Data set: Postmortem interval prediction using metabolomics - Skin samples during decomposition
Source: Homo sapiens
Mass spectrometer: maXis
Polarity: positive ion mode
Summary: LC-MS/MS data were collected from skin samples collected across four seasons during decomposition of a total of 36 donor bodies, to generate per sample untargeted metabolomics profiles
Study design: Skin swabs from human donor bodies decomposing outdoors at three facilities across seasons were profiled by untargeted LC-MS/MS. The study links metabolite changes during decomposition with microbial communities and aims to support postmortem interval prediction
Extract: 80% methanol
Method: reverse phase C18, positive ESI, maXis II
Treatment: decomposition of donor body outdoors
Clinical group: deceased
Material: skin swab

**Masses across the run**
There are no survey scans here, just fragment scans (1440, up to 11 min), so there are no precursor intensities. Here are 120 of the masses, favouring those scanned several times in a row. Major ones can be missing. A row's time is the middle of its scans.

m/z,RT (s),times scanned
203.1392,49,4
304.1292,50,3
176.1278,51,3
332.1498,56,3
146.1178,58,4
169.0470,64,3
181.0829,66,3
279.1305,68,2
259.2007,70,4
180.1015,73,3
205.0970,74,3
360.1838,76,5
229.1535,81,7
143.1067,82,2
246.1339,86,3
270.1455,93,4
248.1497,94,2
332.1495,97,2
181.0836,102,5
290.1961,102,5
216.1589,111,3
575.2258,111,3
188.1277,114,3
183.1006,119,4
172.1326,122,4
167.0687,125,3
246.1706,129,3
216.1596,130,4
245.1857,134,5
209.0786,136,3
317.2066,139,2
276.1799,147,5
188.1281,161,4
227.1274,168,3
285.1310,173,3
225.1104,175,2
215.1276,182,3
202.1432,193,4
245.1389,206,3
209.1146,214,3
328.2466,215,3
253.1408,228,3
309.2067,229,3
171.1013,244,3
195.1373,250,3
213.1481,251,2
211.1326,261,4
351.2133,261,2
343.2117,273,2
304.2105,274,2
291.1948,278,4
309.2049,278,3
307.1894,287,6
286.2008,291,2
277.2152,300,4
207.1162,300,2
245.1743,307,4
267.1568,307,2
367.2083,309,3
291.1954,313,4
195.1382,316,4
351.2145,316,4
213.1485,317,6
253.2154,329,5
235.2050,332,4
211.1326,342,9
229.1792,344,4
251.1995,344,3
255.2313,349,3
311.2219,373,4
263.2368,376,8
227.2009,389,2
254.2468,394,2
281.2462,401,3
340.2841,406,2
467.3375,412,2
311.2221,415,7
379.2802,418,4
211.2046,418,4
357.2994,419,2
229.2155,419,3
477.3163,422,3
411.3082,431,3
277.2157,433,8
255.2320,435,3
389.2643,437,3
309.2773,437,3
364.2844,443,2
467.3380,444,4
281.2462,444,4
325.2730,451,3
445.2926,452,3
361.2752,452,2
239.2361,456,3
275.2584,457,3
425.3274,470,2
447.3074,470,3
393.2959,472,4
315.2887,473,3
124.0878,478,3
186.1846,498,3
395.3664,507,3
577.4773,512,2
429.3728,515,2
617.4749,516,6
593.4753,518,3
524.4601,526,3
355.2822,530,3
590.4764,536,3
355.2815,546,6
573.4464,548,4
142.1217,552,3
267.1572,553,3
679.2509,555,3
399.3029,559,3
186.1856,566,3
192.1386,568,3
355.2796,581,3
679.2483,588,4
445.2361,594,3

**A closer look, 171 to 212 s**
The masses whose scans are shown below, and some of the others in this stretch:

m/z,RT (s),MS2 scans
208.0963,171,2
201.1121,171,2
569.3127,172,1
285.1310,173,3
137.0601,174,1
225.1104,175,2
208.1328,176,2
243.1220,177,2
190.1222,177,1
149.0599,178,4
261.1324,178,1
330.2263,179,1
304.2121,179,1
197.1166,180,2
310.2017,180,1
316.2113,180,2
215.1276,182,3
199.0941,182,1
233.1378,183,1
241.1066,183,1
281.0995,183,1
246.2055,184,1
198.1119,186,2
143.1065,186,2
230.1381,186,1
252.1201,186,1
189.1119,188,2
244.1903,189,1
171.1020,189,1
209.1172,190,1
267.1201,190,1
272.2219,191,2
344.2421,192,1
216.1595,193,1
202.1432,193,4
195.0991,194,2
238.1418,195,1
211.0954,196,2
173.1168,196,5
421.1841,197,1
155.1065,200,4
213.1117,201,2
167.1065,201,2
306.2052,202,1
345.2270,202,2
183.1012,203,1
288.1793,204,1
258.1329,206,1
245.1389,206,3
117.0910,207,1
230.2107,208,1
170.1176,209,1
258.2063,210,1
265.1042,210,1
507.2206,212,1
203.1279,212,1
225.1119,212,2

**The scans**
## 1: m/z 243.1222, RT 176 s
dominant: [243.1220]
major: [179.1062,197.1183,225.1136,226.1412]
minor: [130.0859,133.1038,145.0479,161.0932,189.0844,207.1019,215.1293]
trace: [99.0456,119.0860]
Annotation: Tentative composition C12H19O5+.
Annotated peaks:
  99.0456: C5H7O2+ loss of C7H12O3
  119.0860: C9H11+ loss of C3H8O5
  145.0479: C6H9O4+ loss of C6H10O
  179.1062: C11H15O2+ loss of CH2O2 + H2O
  197.1183: C11H17O3+ loss of CH2O2
  207.1019: C12H15O3+ loss of 2 H2O
  215.1293: C11H19O4+ loss of CO
  225.1136: C12H17O4+ loss of H2O
  243.1220: C12H19O5+ precursor

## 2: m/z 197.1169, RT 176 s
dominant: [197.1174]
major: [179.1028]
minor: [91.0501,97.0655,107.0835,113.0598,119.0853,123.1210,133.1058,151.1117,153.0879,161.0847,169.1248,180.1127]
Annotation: The ion is C11H17O3+.

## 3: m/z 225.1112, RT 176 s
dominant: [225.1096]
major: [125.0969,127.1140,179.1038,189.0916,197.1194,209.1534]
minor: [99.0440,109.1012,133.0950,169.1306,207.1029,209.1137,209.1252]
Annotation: Tentative composition C12H17O4+.

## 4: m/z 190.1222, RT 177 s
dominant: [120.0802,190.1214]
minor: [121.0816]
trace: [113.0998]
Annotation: The ion is C12H16NO+. Another ion of the same compound would help confirm this.
Annotated peaks:
  120.0802: C8H10N+ loss of C4H6O
  190.1214: C12H16NO+ precursor

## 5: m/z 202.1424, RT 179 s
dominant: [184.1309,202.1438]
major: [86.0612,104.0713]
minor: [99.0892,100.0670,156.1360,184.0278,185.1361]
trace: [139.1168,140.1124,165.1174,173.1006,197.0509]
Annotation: Likely formula C10H19NO3 ([M+H]+, ion C10H20NO3+).
Annotated peaks:
  86.0612: C4H8NO+ loss of C6H12O2
  104.0713: C4H10NO2+ loss of C6H10O
  202.1438: C10H20NO3+ precursor

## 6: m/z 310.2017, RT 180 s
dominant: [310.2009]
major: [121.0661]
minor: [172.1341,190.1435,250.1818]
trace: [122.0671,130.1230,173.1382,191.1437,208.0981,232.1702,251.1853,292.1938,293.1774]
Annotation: The ion is C17H28NO4+.
Annotated peaks:
  121.0661: C8H9O+ loss of C9H19NO3
  130.1230: C7H16NO+ loss of C10H12O3
  172.1341: C9H18NO2+ loss of C8H10O2
  190.1435: C9H20NO3+ loss of C8H8O
  191.1437: C13H19O+ loss of C4H9NO3
  208.0981: C11H14NO3+ loss of C6H14O
  232.1702: C15H22NO+ loss of C2H6O3
  250.1818: C15H24NO2+ loss of C2H4O2
  292.1938: C17H26NO3+ loss of H2O
  293.1774: C17H25O4+ loss of NH3
  310.2009: C17H28NO4+ precursor

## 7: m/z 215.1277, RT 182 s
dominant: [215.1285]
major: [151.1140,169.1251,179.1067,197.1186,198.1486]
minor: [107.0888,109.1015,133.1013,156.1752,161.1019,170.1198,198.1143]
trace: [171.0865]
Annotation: Likely formula C11H18O4 ([M+H]+, ion C11H19O4+).

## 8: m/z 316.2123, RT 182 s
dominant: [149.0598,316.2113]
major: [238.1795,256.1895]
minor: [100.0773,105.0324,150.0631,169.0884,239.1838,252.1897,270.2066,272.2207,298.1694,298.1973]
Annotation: Tentative composition C16H30NO5+.
Annotated peaks:
  100.0773: C5H10NO+
  105.0324: C7H5O+
  149.0598: C9H9O2+
  238.1795: C14H24NO2+ loss of C2H6O3
  256.1895: C14H26NO3+ loss of C2H4O2
  270.2066: C15H28NO3+ loss of CH2O2
  272.2207: C15H30NO3+ loss of CO2
  316.2113: C16H30NO5+ precursor

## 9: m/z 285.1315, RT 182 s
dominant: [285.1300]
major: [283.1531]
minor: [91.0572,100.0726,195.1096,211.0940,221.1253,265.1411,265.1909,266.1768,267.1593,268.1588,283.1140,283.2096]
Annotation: Tentative composition C12H22NaO6+. Another ion of the same compound would help confirm this.

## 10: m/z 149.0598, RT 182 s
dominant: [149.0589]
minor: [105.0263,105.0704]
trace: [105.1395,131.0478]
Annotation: Likely formula C9H8O2 ([M+H]+, ion C9H9O2+).
Annotated peaks:
  105.0704: C8H9+ loss of CO2
  131.0478: C9H7O+ loss of H2O
  149.0589: C9H9O2+ precursor
Possible structures for C9H8O2 [M+H]+ (probability):
  3-oxadispiro[3.0.45.14]deca-6,8-dien-2-one, O=C1CC2(CC23C=CC=C3)O1, p=8%
  7,7a-dihydro-1aH-oxireno[2,3-b]chromene, c1ccc2c(c1)CC1OC1O2, p=7%
  not listed, p=85%

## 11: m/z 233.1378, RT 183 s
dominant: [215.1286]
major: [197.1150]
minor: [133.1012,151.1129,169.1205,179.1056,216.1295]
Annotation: Likely formula C11H20O5 ([M+H]+, ion C11H21O5+).
Annotated peaks:
  133.1012: C10H13+
  151.1129: C10H15O+
  179.1056: C11H15O2+ loss of 3 H2O
  215.1286: C11H19O4+ loss of H2O
Possible structures for C11H20O5 [M+H]+ (probability):
  3-hydroxyundecanedioic acid, O=C(O)CCCCCCCC(O)CC(=O)O, p=19%
  not listed, p=81%

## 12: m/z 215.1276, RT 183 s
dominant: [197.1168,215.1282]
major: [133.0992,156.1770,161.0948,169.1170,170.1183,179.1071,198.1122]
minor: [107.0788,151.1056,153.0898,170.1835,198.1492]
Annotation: Appears at about the same time as scan 11, and the two masses fit one molecule, C11H20O5, as [M+H]+ there and [M+H-H2O]+ here. So this ion is probably C11H19O4+.

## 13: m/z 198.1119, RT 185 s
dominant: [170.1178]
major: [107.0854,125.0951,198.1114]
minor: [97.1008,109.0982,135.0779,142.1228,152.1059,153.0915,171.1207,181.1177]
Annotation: The ion is C10H16NO3+.
Annotated peaks:
  97.1008: C7H13+ loss of C3H3NO3
  107.0854: C8H11+ loss of C2H5NO3
  125.0951: C8H13O+ loss of C2H3NO2
  142.1228: C8H16NO+ loss of C2O2
  152.1059: C9H14NO+ loss of CH2O2
  153.0915: C9H13O2+ loss of CH3NO
  170.1178: C9H16NO2+ loss of CO
  198.1114: C10H16NO3+ precursor

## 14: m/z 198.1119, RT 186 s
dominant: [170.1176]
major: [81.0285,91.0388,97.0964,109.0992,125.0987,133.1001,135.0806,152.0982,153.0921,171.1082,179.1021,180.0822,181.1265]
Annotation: Precursor loses CO to 170.1176, CH3NO to 153.0921. Low-mass fragments fit 91.0388 C3H7O3+. Formula: undetermined. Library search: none.

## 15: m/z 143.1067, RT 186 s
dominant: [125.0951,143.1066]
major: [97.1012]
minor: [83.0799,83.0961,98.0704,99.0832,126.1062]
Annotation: Likely formula C8H14O2 ([M+H]+, ion C8H15O2+). A better scan would help confirm this.
Annotated peaks:
  97.1012: C7H13+ loss of CH2O2
  125.0951: C8H13O+ loss of H2O
  143.1066: C8H15O2+ precursor
Possible structures for C8H14O2 [M+H]+ (probability):
  gamma-Octanolactone, CCCCC1CCC(=O)O1, p=19%
  CCCC1CCCC(=O)O1, p=13%
  not listed, p=68%

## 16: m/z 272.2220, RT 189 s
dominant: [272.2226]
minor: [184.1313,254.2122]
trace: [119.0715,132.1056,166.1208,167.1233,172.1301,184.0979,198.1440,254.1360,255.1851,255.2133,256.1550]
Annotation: Likely formula C15H29NO3 ([M+H]+, ion C15H30NO3+).
Annotated peaks:
  119.0715: C5H11O3+ loss of C10H19N
  184.1313: C10H18NO2+ loss of C5H12O
  254.2122: C15H28NO2+ loss of H2O
  272.2226: C15H30NO3+ precursor

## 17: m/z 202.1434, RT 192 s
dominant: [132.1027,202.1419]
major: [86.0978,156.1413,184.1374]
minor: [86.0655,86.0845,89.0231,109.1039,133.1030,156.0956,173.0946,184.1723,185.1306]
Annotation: Likely formula C10H19NO3 ([M+H]+, ion C10H20NO3+).

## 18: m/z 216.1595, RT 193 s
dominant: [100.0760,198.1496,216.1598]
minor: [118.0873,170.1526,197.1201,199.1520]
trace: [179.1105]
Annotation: Likely formula C11H21NO3 ([M+H]+, ion C11H22NO3+).
Annotated peaks:
  100.0760: C5H10NO+ loss of C6H12O2
  118.0873: C5H12NO2+ loss of C6H10O
  170.1526: C10H20NO+ loss of CH2O2
  198.1496: C11H20NO2+ loss of H2O
  216.1598: C11H22NO3+ precursor

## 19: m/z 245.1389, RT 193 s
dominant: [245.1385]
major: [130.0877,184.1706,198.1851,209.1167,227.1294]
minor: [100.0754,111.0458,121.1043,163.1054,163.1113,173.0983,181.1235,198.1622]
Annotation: The ion is C12H21O5+. A better scan would help confirm this.

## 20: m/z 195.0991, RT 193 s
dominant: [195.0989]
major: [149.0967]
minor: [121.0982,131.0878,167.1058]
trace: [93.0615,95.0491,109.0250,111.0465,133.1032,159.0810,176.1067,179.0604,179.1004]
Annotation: Precursor loses CO to 167.1058, C2H2O3 to 121.0982. Formula: undetermined. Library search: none.

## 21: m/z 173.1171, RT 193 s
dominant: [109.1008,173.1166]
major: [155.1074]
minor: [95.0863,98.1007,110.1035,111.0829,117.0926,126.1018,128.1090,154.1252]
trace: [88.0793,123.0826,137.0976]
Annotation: Likely formula C9H16O3 ([M+H]+, ion C9H17O3+).
Annotated peaks:
  95.0863: C7H11+ loss of C2H6O3
  109.1008: C8H13+ loss of CH2O2 + H2O
  117.0926: C6H13O2+ loss of C3H4O
  137.0976: C9H13O+ loss of 2 H2O
  155.1074: C9H15O2+ loss of H2O
  173.1166: C9H17O3+ precursor
Possible structures for C9H16O3 [M+H]+ (probability):
  5-ethyl-3-(2-hydroxypropan-2-yl)oxolan-2-one, CCC1CC(C(C)(C)O)C(=O)O1, p=5%
  Hexacyclonate, O=C(O)CC1(CO)CCCCC1, p=4%
  5-hydroxy-3-pentyloxolan-2-one, CCCCCC1CC(O)OC1=O, p=3%
  not listed, p=88%

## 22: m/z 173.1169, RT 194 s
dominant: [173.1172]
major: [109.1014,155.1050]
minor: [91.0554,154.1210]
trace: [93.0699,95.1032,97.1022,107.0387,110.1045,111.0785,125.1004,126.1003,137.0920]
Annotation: Likely formula C9H16O3 ([M+H]+, ion C9H17O3+).
Annotated peaks:
  91.0554: C7H7+
  93.0699: C7H9+
  97.1022: C7H13+ loss of C2H4O3
  109.1014: C8H13+ loss of CH2O2 + H2O
  155.1050: C9H15O2+ loss of H2O
  173.1172: C9H17O3+ precursor

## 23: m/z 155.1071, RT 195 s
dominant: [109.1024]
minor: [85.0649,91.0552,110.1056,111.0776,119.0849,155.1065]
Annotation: Likely formula C9H14O2 ([M+H]+, ion C9H15O2+). A better scan would help confirm this.
Annotated peaks:
  85.0649: C5H9O+ loss of C4H6O
  91.0552: C7H7+
  109.1024: C8H13+ loss of CH2O2
  119.0849: C9H11+ loss of 2 H2O
  155.1065: C9H15O2+ precursor
Possible structures for C9H14O2 [M+H]+ (probability):
  4-methyl-2-propan-2-yl-2,3-dihydropyran-6-one, CC1=CC(=O)OC(C(C)C)C1, p=34%
  2-nonen-4-olide, CCCCCC1C=CC(=O)O1, p=14%
  2-butan-2-yl-2,3-dihydropyran-6-one, CCC(C)C1CC=CC(=O)O1, p=3%
  2-butyl-3-methyl-2H-furan-5-one, CCCCC1OC(=O)C=C1C, p=3%
  2-(3-methylcyclohexen-1-yl)acetic acid, CC1C=C(CC(=O)O)CCC1, p=3%
  not listed, p=43%

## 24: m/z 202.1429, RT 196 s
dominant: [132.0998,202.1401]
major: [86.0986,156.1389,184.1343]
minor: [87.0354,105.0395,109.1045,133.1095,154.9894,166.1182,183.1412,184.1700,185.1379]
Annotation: Precursor loses H2O to 184.1343, CH2O2 to 156.1389. Formula: undetermined. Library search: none.

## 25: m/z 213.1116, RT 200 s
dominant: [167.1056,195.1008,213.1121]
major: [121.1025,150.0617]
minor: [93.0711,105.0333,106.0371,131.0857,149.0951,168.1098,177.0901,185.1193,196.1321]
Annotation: Likely formula C11H16O4 ([M+H]+, ion C11H17O4+).
Annotated peaks:
  93.0711: C7H9+ loss of C4H8O4
  105.0333: C7H5O+
  121.1025: C9H13+ loss of C2H4O4
  131.0857: C10H11+
  149.0951: C10H13O+ loss of CH2O2 + H2O
  167.1056: C10H15O2+ loss of CH2O2
  177.0901: C11H13O2+ loss of 2 H2O
  185.1193: C10H17O3+ loss of CO
  195.1008: C11H15O3+ loss of H2O
  213.1121: C11H17O4+ precursor

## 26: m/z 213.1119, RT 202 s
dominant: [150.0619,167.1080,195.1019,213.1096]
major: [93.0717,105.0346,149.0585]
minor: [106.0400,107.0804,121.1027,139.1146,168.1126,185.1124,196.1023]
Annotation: Precursor loses H2O to 195.1019, CH2O2 to 167.1080. Low-mass fragments fit 121.1027 C9H13+, 107.0804 C3H11N2O2+, 93.0717 C7H9+. Formula: undetermined. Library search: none.

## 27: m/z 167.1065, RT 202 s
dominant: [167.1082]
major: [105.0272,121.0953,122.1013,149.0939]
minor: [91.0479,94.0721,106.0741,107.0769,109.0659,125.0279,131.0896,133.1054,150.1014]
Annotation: Tentative composition C10H15O2+.

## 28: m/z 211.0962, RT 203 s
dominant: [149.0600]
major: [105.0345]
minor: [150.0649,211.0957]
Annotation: Likely 2-(2-Hydroxyethoxy)ethyl benzoate, O=C(OCCOCCO)c1ccccc1 (C11H14O4, [M+H]+). Likely class: Benzene and substituted derivatives.
Annotated peaks:
  105.0345: C7H5O+ benzoyl
  149.0600: C9H9O2+ loss of C2H6O2
  211.0957: C11H15O4+ precursor
Possible structures for C11H14O4 [M+H]+ (probability):
  2-(2-Hydroxyethoxy)ethyl benzoate, O=C(OCCOCCO)c1ccccc1, p=76%
  not listed, p=24%

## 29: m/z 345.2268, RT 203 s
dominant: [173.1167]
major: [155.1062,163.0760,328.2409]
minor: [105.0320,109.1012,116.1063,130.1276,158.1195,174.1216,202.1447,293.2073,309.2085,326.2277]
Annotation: The ion is C18H33O6+.
Annotated peaks:
  105.0320: C7H5O+
  109.1012: C8H13+
  155.1062: C9H15O2+ loss of C9H18O4
  163.0760: C10H11O2+
  173.1167: C9H17O3+ loss of C9H16O3
  309.2085: C18H29O4+ loss of 2 H2O

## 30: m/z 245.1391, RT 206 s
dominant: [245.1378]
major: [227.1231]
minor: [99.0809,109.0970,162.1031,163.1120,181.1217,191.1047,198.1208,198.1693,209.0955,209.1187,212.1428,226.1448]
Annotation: Precursor loses 2 H2O to 209.1187, C6H10O4 to 99.0809. Formula: undetermined. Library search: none.

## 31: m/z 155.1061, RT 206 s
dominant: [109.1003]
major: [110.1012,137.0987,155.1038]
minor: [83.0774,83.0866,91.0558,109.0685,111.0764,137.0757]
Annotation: Likely formula C9H14O2 ([M+H]+, ion C9H15O2+). A better scan would help confirm this.
Annotated peaks:
  83.0866: C6H11+ loss of C3H4O2
  91.0558: C7H7+
  109.1003: C8H13+ loss of CH2O2

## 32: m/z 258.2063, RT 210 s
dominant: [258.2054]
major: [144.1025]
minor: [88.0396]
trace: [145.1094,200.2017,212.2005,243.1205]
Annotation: Likely formula C14H27NO3 ([M+H]+, ion C14H28NO3+). Likely class: Carboxylic acids and derivatives.
Annotated peaks:
  88.0396: C3H6NO2+ loss of C11H22O
  144.1025: C7H14NO2+ loss of C7H14O
  200.2017: C12H26NO+ loss of C2H2O2
  212.2005: C13H26NO+ loss of CH2O2
  258.2054: C14H28NO3+ precursor

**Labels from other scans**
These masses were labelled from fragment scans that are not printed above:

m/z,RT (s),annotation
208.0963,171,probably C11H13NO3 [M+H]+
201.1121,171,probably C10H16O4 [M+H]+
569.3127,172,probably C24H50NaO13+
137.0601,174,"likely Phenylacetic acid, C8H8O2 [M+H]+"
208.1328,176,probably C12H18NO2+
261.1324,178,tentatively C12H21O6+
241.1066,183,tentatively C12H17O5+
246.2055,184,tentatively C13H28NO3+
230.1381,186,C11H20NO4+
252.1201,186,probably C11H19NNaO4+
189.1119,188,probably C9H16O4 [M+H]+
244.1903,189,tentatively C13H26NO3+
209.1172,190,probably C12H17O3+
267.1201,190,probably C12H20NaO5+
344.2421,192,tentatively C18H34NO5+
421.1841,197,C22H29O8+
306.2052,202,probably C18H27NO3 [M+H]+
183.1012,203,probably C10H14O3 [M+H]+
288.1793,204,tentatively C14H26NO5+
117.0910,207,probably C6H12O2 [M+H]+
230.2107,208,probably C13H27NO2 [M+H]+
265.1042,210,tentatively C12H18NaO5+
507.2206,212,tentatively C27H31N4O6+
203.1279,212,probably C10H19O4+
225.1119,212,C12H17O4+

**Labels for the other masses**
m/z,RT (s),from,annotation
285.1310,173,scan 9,tentatively C12H22NaO6+
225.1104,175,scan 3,tentatively C12H17O4+
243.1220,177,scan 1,tentatively C12H19O5+
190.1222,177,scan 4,probably C12H16NO+
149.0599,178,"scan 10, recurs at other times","probably C9H8O2 [M+H]+ (perhaps background, or a peak's tail)"
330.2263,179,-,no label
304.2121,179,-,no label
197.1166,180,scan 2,probably C11H17O3+
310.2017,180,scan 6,C17H28NO4+
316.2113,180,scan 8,tentatively C16H30NO5+
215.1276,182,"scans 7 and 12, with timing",probably [M+H-H2O]+ of the molecule that gives 233.1378 (C11H20O5)
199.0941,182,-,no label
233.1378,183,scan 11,probably C11H20O5 [M+H]+
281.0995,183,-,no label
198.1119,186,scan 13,C10H16NO3+
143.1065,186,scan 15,probably C8H14O2 [M+H]+
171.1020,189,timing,probably [M+H-H2O]+ of the molecule that gives 189.1119 (C9H16O4)
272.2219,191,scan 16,probably C15H29NO3 [M+H]+
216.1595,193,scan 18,probably C11H21NO3 [M+H]+
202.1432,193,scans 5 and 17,probably C10H19NO3 [M+H]+
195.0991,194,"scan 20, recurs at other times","no label (perhaps background, or a peak's tail)"
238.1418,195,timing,probably [M+Na]+ of the molecule that gives 216.1595 (C11H21NO3)
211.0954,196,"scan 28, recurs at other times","likely 2-(2-Hydroxyethoxy)ethyl benzoate, C11H14O4 [M+H]+, usually a lab contaminant (perhaps background, or a peak's tail)"
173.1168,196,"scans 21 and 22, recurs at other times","probably C9H16O3 [M+H]+ (perhaps background, or a peak's tail)"
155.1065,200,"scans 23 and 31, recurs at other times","probably C9H14O2 [M+H]+ (perhaps background, or a peak's tail)"
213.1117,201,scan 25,probably C11H16O4 [M+H]+
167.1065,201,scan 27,tentatively C10H15O2+
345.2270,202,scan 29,C18H33O6+
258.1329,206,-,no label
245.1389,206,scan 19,probably C12H21O5+
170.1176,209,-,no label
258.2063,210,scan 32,probably C14H27NO3 [M+H]+

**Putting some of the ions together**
- At 183 s, 2 masses probably come from one molecule, C11H20O5: 233.1378 [M+H]+ and 215.1276 [M+H-H2O]+.
- At 188 s, 2 masses probably come from one molecule, C9H16O4: 189.1119 [M+H]+ and 171.1020 [M+H-H2O]+.
- At 193 s, 2 masses probably come from one molecule, C11H21NO3: 216.1595 [M+H]+ and 238.1418 [M+Na]+.